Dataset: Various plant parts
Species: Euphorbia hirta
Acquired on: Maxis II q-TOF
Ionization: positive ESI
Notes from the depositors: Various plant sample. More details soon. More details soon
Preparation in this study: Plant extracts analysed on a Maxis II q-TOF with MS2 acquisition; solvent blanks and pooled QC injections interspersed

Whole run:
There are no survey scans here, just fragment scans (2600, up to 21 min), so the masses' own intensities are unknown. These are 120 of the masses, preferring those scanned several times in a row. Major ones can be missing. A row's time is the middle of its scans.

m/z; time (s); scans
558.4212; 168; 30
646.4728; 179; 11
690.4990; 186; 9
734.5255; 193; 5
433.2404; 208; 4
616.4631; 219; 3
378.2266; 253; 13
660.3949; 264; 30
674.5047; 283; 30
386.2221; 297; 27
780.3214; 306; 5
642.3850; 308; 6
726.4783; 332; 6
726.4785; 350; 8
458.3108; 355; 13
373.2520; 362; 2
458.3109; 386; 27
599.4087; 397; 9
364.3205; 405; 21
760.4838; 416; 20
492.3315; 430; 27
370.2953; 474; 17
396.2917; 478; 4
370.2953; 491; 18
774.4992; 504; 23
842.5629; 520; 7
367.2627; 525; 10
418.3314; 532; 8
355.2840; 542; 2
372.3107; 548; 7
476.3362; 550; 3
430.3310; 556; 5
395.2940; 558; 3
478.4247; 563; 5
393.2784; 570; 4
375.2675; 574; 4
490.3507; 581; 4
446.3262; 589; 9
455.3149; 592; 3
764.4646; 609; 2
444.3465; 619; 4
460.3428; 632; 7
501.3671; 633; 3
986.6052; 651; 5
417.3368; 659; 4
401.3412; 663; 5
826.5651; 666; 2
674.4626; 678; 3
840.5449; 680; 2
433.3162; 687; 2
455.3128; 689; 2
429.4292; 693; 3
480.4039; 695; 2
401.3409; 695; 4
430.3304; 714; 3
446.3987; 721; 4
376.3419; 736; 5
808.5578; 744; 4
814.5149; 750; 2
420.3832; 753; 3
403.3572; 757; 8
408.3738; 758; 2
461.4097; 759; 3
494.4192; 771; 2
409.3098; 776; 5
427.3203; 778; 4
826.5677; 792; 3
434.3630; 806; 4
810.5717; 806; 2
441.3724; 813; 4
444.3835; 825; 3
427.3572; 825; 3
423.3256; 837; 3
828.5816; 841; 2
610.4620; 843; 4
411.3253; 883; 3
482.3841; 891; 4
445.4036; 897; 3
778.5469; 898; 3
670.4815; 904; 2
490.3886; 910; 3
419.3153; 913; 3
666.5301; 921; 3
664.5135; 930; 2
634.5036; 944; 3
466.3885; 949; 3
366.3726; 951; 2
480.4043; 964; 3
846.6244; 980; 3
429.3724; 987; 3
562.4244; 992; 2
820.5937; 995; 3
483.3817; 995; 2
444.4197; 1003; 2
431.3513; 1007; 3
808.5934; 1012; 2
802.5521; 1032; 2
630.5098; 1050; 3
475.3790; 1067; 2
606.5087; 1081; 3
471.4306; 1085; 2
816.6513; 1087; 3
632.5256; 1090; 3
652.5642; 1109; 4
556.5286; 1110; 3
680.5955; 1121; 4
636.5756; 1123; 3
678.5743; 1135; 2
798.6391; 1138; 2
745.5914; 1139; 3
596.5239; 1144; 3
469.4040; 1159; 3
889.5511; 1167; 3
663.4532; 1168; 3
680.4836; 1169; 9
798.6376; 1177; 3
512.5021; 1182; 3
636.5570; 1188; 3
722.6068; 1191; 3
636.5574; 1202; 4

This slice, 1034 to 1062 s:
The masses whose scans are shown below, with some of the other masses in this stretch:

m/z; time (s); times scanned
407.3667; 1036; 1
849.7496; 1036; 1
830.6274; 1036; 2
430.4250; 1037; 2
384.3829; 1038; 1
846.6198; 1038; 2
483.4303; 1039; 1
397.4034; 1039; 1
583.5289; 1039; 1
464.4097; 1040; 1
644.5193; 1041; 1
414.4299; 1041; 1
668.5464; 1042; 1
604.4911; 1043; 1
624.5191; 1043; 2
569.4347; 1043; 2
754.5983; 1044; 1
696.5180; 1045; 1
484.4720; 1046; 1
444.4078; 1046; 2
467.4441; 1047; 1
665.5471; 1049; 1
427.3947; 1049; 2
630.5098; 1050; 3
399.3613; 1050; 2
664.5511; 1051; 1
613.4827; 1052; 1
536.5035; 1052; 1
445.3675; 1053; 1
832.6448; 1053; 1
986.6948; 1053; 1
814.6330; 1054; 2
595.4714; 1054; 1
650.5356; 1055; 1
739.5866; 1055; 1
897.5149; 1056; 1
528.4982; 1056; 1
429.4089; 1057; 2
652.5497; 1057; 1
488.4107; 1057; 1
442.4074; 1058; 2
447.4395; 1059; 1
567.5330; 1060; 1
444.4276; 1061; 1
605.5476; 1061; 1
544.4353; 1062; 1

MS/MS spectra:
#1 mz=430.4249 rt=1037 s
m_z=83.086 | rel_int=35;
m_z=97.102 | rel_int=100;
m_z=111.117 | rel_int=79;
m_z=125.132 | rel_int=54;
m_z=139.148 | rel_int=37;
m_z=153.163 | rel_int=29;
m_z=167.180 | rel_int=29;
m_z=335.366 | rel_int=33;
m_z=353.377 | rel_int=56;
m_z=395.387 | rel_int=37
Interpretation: Ion C26H56NO3+, likely [M+NH4]+ of C26H52O3; structure open. (p = 0.95).
Peak assignments: 83.086 = C6H11+; 97.102 = C7H13+; 111.117 = C8H15+; 125.132 = C9H17+; 139.148 = C10H19+; 153.163 = C11H21+; 335.366 = C24H47+; 353.377 = C24H49O+ loss of C2H7NO2; 395.387 = C26H51O2+ loss of H2O + NH3

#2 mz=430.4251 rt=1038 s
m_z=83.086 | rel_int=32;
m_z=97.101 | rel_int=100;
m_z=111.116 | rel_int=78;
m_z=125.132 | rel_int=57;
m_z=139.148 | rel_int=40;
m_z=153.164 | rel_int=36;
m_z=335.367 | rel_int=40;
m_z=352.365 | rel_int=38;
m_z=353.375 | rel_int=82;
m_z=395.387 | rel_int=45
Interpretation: Ion C26H56NO3+, likely [M+NH4]+ of C26H52O3; structure open. (p = 0.95).
Peak assignments: 83.086 = C6H11+; 97.101 = C7H13+; 111.116 = C8H15+; 125.132 = C9H17+; 139.148 = C10H19+; 153.164 = C11H21+; 335.367 = C24H47+; 395.387 = C26H51O2+ loss of H2O + NH3

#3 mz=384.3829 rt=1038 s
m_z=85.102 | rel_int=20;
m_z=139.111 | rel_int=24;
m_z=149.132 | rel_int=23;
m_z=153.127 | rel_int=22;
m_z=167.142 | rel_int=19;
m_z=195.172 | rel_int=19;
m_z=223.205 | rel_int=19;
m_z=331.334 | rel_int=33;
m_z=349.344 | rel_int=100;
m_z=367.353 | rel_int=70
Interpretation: Ion C24H50NO2+, likely [M+NH4]+ of C24H46O2; structure open.

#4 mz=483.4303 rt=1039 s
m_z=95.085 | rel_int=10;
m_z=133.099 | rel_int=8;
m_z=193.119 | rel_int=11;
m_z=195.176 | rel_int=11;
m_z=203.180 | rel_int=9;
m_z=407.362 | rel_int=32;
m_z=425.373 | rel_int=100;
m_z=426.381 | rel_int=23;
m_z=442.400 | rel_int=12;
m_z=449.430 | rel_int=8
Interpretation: Tentative composition C32H55N2O+. This scan alone may not settle the call. Much of the strong signal is not assigned to this ion.

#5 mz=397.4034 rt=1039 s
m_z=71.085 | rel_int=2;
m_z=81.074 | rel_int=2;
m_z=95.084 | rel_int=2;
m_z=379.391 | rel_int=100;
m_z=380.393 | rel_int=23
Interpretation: Ion C26H53O2+, likely [M+H]+ of C26H52O2; structure open. (p = 0.98). Class: Fatty Acyls.
Peak assignments: 379.391 = C26H51O+ loss of H2O
Structure candidates for C26H52O2 [M+H]+, most likely first: CCCCCCCCCCCCCCCCCCCC(=O)CCCCCCO (in silico) 0.07; CCCCCCCCCCCCCCCCCCCC(=O)CC(O)CCCC (in silico) 0.03; something else 0.90

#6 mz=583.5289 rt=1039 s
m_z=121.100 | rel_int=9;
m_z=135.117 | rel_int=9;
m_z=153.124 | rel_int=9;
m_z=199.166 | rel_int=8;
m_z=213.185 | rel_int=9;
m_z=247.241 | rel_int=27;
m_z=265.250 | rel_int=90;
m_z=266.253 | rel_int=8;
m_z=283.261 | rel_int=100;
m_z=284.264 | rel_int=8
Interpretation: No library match. Formula: undetermined.

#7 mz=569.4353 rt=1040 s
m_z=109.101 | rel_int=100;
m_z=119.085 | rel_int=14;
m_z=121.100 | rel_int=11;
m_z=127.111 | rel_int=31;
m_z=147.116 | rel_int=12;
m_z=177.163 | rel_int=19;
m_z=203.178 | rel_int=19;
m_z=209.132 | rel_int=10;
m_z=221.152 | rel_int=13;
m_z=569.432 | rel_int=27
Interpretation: Ion C40H57O2+, likely [M+H]+ of C40H56O2; structure open. (p = 0.91). Class: Prenol lipids.
Peak assignments: 109.101 = C8H13+; 119.085 = C9H11+; 127.111 = C8H15O+; 147.116 = C11H15+; 177.163 = C13H21+; 203.178 = C15H23+; 209.132 = C16H17+; 569.432 = precursor

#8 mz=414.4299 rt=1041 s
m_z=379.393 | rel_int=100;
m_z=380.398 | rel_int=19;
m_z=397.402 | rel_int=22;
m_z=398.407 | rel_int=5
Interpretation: Elutes with scan 5, and together they fit one molecule, C26H52O2, as [M+H]+ there and [M+NH4]+ here. That would make the ion C26H56NO2+.
Peak assignments: 379.393 = C26H51O+ loss of H2O + NH3; 397.402 = C26H53O2+ loss of NH3

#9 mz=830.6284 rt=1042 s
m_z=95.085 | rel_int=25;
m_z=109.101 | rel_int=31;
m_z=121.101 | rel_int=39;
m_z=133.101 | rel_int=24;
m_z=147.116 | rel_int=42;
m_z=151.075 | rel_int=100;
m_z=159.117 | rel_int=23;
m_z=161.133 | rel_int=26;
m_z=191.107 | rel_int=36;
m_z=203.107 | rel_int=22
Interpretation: Tentative composition C53H84NO6+. (p = 0.59).
Peak assignments: 95.085 = C7H11+; 109.101 = C8H13+; 147.116 = C11H15+; 151.075 = C9H11O2+; 159.117 = C12H15+; 191.107 = C12H15O2+

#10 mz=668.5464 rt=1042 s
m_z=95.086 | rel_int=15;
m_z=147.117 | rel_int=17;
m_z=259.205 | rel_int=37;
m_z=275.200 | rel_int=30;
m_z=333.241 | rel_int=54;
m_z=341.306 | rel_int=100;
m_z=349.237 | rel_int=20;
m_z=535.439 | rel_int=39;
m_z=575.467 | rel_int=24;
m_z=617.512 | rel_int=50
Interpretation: The ion is C39H74NO7+. (p = 0.91).
Peak assignments: 95.086 = C7H11+; 147.117 = C11H15+; 259.205 = C18H27O+; 275.200 = C18H27O2+; 333.241 = C21H33O3+; 341.306 = C24H39N+•; 349.237 = C21H33O4+; 535.439 = C36H57NO2+•; 575.467 = C36H63O5+

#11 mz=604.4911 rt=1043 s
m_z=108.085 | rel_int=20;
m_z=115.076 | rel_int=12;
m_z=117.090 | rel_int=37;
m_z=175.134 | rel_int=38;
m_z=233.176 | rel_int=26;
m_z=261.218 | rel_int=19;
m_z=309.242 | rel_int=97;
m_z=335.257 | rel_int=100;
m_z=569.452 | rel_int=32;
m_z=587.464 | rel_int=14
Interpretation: The ion is C37H66NO5+. (p = 1.00). Class: Glycerolipids.
Peak assignments: 115.076 = C6H11O2+; 117.090 = C6H13O2+; 233.176 = C15H23NO+•; 309.242 = C19H33O3+; 335.257 = C21H35O3+; 587.464 = C37H63O5+ loss of NH3

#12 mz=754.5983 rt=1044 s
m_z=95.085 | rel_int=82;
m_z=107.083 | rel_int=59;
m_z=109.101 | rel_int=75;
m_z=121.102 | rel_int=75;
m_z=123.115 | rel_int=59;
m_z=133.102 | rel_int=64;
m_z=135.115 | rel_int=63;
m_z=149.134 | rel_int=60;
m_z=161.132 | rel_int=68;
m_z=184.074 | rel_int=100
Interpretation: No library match. Formula: undetermined. By mass alone: 109.101 C8H13+.

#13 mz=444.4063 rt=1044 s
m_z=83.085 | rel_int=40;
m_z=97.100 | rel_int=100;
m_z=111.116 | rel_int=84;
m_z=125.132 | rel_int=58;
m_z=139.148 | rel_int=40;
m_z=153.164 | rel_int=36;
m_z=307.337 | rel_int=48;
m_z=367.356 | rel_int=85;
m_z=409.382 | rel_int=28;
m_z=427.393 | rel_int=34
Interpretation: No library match. Formula: undetermined. By mass alone: 153.164 C11H21+, 139.148 C10H19+, 125.132 C9H17+, 111.116 C8H15+, 97.100 C7H13+, 83.085 C6H11+.

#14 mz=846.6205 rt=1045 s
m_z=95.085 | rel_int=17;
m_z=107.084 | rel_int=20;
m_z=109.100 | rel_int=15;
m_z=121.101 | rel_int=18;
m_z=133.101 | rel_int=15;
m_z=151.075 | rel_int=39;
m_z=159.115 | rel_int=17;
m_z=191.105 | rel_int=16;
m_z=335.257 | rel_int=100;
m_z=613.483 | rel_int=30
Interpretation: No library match. Formula: undetermined. By mass alone: 95.085 C7H11+.

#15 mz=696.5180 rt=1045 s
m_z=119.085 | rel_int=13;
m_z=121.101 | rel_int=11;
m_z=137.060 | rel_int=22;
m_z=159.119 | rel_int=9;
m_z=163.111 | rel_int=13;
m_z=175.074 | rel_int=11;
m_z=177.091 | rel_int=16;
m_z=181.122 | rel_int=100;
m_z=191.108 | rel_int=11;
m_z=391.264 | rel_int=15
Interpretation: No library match. Formula: undetermined. By mass alone: 137.060 C8H9O2+, 119.085 C9H11+.

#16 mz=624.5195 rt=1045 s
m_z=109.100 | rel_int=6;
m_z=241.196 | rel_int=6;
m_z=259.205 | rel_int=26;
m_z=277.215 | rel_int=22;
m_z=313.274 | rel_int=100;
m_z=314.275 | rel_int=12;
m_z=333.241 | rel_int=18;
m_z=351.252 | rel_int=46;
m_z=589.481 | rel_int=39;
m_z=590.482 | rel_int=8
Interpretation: Ion C37H70NO6+, likely [M+NH4]+ of C37H66O6; structure open. (p = 0.95). Class: Glycerolipids.
Peak assignments: 259.205 = C18H27O+; 277.215 = C18H29O2+; 313.274 = C19H37O3+; 333.241 = C21H33O3+; 351.252 = C21H35O4+; 589.481 = C37H65O5+ loss of H2O + NH3

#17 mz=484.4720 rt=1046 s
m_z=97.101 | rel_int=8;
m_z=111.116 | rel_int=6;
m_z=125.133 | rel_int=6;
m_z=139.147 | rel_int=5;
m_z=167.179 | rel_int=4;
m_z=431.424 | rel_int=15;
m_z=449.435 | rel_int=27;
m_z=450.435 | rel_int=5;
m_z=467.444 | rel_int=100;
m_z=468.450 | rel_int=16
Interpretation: Ion C30H62NO3+, likely [M+NH4]+ of C30H58O3; structure open. (p = 0.98).
Peak assignments: 97.101 = C7H13+; 111.116 = C8H15+; 125.133 = C9H17+; 431.424 = C30H55O+ loss of 2 H2O + NH3; 449.435 = C30H57O2+ loss of H2O + NH3; 467.444 = C30H59O3+ loss of NH3

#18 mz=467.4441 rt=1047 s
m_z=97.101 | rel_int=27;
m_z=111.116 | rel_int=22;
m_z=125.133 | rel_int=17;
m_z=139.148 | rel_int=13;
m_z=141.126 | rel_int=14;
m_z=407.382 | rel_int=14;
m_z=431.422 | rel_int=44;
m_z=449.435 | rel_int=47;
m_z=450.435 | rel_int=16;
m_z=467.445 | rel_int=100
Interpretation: Elutes with scan 17, and together they fit one molecule, C30H58O3, as [M+NH4]+ there and [M+H]+ here. The ion is then C30H59O3+.
Peak assignments: 97.101 = C7H13+; 111.116 = C8H15+; 125.133 = C9H17+; 139.148 = C10H19+; 449.435 = C30H57O2+ loss of H2O; 467.445 = precursor

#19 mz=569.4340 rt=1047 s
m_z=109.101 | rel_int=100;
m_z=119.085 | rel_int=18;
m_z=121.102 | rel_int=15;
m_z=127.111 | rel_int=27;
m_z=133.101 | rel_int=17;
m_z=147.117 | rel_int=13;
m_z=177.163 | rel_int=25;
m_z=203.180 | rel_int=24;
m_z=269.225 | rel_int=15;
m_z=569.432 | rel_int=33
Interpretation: Ion C40H57O2+, likely [M+H]+ of C40H56O2; structure open. (p = 0.91). Class: Prenol lipids.
Peak assignments: 109.101 = C8H13+; 119.085 = C9H11+; 127.111 = C8H15O+; 147.117 = C11H15+; 177.163 = C13H21+; 269.225 = C20H29+; 569.432 = precursor

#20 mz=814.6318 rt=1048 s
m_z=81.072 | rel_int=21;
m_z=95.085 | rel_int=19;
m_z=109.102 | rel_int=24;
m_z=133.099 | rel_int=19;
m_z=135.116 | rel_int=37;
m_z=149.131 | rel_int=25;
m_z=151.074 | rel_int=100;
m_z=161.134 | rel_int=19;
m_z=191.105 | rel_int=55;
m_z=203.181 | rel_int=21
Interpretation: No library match. Formula: undetermined. By mass alone: 95.085 C7H11+.

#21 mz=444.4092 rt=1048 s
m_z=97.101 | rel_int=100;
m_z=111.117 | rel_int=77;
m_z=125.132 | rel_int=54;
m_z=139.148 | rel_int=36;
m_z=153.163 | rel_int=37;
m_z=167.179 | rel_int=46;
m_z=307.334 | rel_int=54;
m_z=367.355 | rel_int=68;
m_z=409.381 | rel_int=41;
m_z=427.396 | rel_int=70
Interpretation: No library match. Formula: undetermined. By mass alone: 167.179 C12H23+, 139.148 C10H19+, 125.132 C9H17+, 111.117 C8H15+, 97.101 C7H13+.

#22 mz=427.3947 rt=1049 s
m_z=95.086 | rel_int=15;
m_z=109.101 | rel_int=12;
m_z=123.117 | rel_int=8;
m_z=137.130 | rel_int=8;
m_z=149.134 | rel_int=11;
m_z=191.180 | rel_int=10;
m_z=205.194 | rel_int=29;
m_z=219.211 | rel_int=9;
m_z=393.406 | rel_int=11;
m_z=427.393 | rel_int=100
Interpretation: Ion C30H51O+, likely [M+H]+ of C30H50O; structure open. This scan alone may not settle the call. (p = 0.80).
Peak assignments: 95.086 = C7H11+; 109.101 = C8H13+; 191.180 = C14H23+; 205.194 = C15H25+; 219.211 = C16H27+; 427.393 = precursor

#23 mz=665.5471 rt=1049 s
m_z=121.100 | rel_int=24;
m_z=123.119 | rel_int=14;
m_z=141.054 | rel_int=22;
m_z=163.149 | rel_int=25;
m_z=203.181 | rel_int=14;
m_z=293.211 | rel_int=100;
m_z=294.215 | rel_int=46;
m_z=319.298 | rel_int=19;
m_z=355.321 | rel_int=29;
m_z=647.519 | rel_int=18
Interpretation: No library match. Formula: undetermined. By mass alone: 141.054 C7H9O3+.

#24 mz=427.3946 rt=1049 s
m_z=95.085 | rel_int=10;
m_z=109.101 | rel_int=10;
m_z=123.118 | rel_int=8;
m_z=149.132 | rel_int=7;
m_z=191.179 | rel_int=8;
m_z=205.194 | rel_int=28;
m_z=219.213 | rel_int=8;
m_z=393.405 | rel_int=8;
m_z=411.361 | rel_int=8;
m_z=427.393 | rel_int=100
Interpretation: Ion C30H51O+, likely [M+H]+ of C30H50O; structure open. (p = 0.89).
Peak assignments: 95.085 = C7H11+; 109.101 = C8H13+; 191.179 = C14H23+; 205.194 = C15H25+; 411.361 = C29H47O+ loss of CH4; 427.393 = precursor

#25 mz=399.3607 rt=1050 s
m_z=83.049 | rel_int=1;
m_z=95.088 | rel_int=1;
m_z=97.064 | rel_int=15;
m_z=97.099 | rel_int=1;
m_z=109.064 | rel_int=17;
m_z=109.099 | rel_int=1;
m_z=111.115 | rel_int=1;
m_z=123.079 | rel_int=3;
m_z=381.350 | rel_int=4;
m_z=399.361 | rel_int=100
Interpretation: Tentatively campest-4-en-3-one, CC(C)C(C)CCC(C)C1CCC2C3CCC4=CC(=O)CCC4(C)C3CCC12C (C28H46O, [M+H]+). (p = 0.59). Class: Steroids and steroid derivatives.
Peak assignments: 83.049 = C5H7O+; 97.064 = C6H9O+; 109.064 = C7H9O+; 381.350 = C28H45+ loss of H2O; 399.361 = precursor
Structure candidates for C28H46O [M+H]+, most likely first: campest-4-en-3-one, CC(C)C(C)CCC(C)C1CCC2C3CCC4=CC(=O)CCC4(C)C3CCC12C 0.59; CCC(C)CCCC(C)C1CCC2C3CCC4=CC(=O)CCC4(C)C3CCC12C 0.03; something else 0.38

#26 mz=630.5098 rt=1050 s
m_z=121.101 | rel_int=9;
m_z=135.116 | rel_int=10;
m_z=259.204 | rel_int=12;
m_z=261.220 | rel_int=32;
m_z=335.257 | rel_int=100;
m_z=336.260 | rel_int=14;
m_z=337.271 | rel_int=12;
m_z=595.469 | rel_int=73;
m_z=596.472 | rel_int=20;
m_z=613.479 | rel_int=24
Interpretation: Lipid: DG 18:3_18:3 (C39H64O5, [M+NH4]+). Chain lengths come from the fragments; sn-positions and double-bond positions are open.
Peak assignments: 259.204 = C18H27O+; 261.220 = C18H29O+; 335.257 = C21H35O3+; 595.469 = C39H63O4+ loss of H2O + NH3; 613.479 = C39H65O5+ loss of NH3

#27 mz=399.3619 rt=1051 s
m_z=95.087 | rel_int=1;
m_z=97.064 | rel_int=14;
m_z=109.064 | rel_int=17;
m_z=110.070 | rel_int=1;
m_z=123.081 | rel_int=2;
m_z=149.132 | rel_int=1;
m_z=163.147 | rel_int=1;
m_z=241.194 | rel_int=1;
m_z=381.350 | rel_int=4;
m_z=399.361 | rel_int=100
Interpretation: Tentatively campest-4-en-3-one, CC(C)C(C)CCC(C)C1CCC2C3CCC4=CC(=O)CCC4(C)C3CCC12C (C28H46O, [M+H]+). (p = 0.58). Class: Steroids and steroid derivatives.
Peak assignments: 97.064 = C6H9O+; 109.064 = C7H9O+; 123.081 = C8H11O+; 241.194 = C18H25+; 381.350 = C28H45+ loss of H2O; 399.361 = precursor
Structure candidates for C28H46O [M+H]+, most likely first: campest-4-en-3-one, CC(C)C(C)CCC(C)C1CCC2C3CCC4=CC(=O)CCC4(C)C3CCC12C 0.58; CCC(C)CCCC(C)C1CCC2C3CCC4=CC(=O)CCC4(C)C3CCC12C 0.03; something else 0.39

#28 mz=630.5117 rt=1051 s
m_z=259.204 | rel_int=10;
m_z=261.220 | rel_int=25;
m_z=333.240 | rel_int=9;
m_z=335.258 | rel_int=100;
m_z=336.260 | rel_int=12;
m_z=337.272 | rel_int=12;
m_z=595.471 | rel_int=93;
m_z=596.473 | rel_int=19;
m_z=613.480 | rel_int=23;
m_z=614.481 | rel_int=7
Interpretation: DG 18:3_18:3, C39H64O5, [M+NH4]+; diacylglycerol by its class-specific fragments.
Peak assignments: 259.204 = C18H27O+; 261.220 = C18H29O+; 333.240 = C21H33O3+; 335.258 = C21H35O3+; 337.272 = C21H37O3+; 595.471 = C39H63O4+ loss of H2O + NH3; 613.480 = C39H65O5+ loss of NH3

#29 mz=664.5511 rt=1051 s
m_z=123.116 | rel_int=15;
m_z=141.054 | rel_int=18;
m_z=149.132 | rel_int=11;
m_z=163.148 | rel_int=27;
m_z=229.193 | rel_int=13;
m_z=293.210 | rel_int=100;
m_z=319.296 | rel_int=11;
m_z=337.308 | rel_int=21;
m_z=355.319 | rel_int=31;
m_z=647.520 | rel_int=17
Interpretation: Ion C40H74NO6+, likely [M+NH4]+ of C40H70O6; structure open. (p = 0.85).
Peak assignments: 141.054 = C7H9O3+; 163.148 = C12H19+; 293.210 = C18H29O3+; 355.319 = C22H43O3+

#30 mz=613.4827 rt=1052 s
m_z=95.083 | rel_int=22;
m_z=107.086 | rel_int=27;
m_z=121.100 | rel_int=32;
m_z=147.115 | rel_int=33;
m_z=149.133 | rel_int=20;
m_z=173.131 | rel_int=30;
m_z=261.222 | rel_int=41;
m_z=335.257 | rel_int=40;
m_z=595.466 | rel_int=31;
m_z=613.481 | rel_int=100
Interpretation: Elutes with scan 26, and together they fit one molecule, C39H64O5, as [M+NH4]+ there and [M+H]+ here. So this ion is probably C39H65O5+.
Peak assignments: 107.086 = C8H11+; 261.222 = C18H29O+; 335.257 = C21H35O3+; 613.481 = precursor

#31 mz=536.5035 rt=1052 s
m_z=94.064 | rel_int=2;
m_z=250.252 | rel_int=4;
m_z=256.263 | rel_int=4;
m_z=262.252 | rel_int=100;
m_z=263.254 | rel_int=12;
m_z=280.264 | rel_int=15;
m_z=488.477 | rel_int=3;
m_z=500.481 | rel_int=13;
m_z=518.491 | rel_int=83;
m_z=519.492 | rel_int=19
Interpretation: Ion C34H66NO3+, likely [M+H]+ of C34H65NO3; structure open. (p = 1.00). Class: Sphingolipids.
Peak assignments: 250.252 = C17H32N+; 262.252 = C18H32N+; 280.264 = C18H34NO+; 500.481 = C34H62NO+ loss of 2 H2O; 518.491 = C34H64NO2+ loss of H2O

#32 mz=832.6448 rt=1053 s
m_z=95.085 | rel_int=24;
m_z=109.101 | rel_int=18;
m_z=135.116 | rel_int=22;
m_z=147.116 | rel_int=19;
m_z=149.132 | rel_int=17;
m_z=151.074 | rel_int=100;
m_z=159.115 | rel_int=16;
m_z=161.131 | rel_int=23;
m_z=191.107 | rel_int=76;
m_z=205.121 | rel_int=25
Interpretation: Tentative composition C53H86NO6+. (p = 0.61).
Peak assignments: 95.085 = C7H11+; 109.101 = C8H13+; 147.116 = C11H15+; 151.074 = C9H11O2+; 191.107 = C12H15O2+; 205.121 = C13H17O2+

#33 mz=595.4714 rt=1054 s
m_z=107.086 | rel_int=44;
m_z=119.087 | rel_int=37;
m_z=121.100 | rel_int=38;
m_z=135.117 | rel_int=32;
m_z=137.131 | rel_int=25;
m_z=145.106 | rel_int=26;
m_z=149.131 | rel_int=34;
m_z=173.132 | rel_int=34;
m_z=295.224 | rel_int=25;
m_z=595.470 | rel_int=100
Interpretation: Appears at about the same time as scan 26, and the two masses fit one molecule, C39H64O5, as [M+NH4]+ there and [M+H-H2O]+ here. The ion is then C39H63O4+.

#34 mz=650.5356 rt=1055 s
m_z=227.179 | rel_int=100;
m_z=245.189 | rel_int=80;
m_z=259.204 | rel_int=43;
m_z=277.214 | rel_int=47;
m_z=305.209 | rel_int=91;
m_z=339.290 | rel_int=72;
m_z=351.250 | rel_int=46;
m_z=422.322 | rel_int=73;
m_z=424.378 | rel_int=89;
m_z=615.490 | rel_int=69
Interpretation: Tentative composition C39H72NO6+. (p = 0.76).
Peak assignments: 227.179 = C17H23+; 245.189 = C17H25O+; 259.204 = C18H27O+; 305.209 = C19H29O3+; 339.290 = C24H37N+•; 424.378 = C26H50NO3+

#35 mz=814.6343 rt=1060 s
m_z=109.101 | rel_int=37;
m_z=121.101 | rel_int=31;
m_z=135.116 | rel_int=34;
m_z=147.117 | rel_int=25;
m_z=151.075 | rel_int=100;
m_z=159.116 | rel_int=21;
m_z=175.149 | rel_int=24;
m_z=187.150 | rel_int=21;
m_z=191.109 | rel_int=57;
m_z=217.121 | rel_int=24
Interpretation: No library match. Formula: undetermined. By mass alone: 151.075 C9H11O2+, 147.117 C11H15+, 109.101 C8H13+.

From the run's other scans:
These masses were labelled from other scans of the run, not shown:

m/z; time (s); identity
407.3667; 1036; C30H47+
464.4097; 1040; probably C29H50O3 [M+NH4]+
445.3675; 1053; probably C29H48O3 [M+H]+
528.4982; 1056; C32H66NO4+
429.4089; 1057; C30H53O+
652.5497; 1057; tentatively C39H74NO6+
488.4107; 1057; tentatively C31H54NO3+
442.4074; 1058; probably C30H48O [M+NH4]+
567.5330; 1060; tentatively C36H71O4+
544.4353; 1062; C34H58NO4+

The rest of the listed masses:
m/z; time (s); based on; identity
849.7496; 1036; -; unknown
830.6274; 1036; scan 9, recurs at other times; tentatively C53H84NO6+ (perhaps background, or a peak's tail)
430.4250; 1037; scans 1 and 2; probably C26H52O3 [M+NH4]+
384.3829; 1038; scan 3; probably C24H46O2 [M+NH4]+
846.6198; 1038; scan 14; unknown
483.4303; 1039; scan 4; tentatively C32H55N2O+ (the spectrum may be mixed)
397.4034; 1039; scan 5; probably C26H52O2 [M+H]+
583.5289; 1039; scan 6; unknown
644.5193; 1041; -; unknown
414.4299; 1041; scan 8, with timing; probably [M+NH4]+ of the molecule that gives 397.4034 (C26H52O2)
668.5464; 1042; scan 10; C39H74NO7+
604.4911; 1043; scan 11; C37H66NO5+
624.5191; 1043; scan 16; probably C37H66O6 [M+NH4]+
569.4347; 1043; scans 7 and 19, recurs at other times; probably C40H56O2 [M+H]+ (perhaps background, or a peak's tail)
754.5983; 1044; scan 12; unknown
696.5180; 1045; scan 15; unknown
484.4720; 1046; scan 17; probably C30H58O3 [M+NH4]+
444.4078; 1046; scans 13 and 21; unknown
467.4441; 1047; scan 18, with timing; probably [M+H]+ of the molecule that gives 484.4720 (C30H58O3)
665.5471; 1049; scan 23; unknown
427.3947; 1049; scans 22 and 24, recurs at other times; probably C30H50O [M+H]+ (perhaps background, or a peak's tail)
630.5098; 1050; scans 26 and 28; DG 18:3_18:3, C39H64O5 [M+NH4]+
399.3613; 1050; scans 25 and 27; tentatively campest-4-en-3-one, C28H46O [M+H]+
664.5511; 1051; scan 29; probably C40H70O6 [M+NH4]+
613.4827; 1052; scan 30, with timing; probably [M+H]+ of the molecule that gives 630.5098 (DG 18:3_18:3)
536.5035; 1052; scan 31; probably C34H65NO3 [M+H]+
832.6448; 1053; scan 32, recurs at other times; tentatively C53H86NO6+ (perhaps background, or a peak's tail)
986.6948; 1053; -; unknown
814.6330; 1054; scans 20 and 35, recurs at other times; unknown (perhaps background, or a peak's tail)
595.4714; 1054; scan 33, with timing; probably [M+H-H2O]+ of the molecule that gives 630.5098 (DG 18:3_18:3)
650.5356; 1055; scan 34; tentatively C39H72NO6+
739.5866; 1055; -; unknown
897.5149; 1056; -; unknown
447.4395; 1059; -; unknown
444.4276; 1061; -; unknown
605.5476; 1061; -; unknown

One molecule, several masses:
- At 1039 s, 2 masses probably come from one molecule, C26H52O2: 397.4034 [M+H]+ and 414.4299 [M+NH4]+.
- At 1046 s, 2 masses probably come from one molecule, C30H58O3: 484.4720 [M+NH4]+ and 467.4441 [M+H]+.
- At 1050 s, 3 masses probably come from one molecule, DG 18:3_18:3 (C39H64O5): 630.5098 [M+NH4]+, 613.4827 [M+H]+ and 595.4714 [M+H-H2O]+.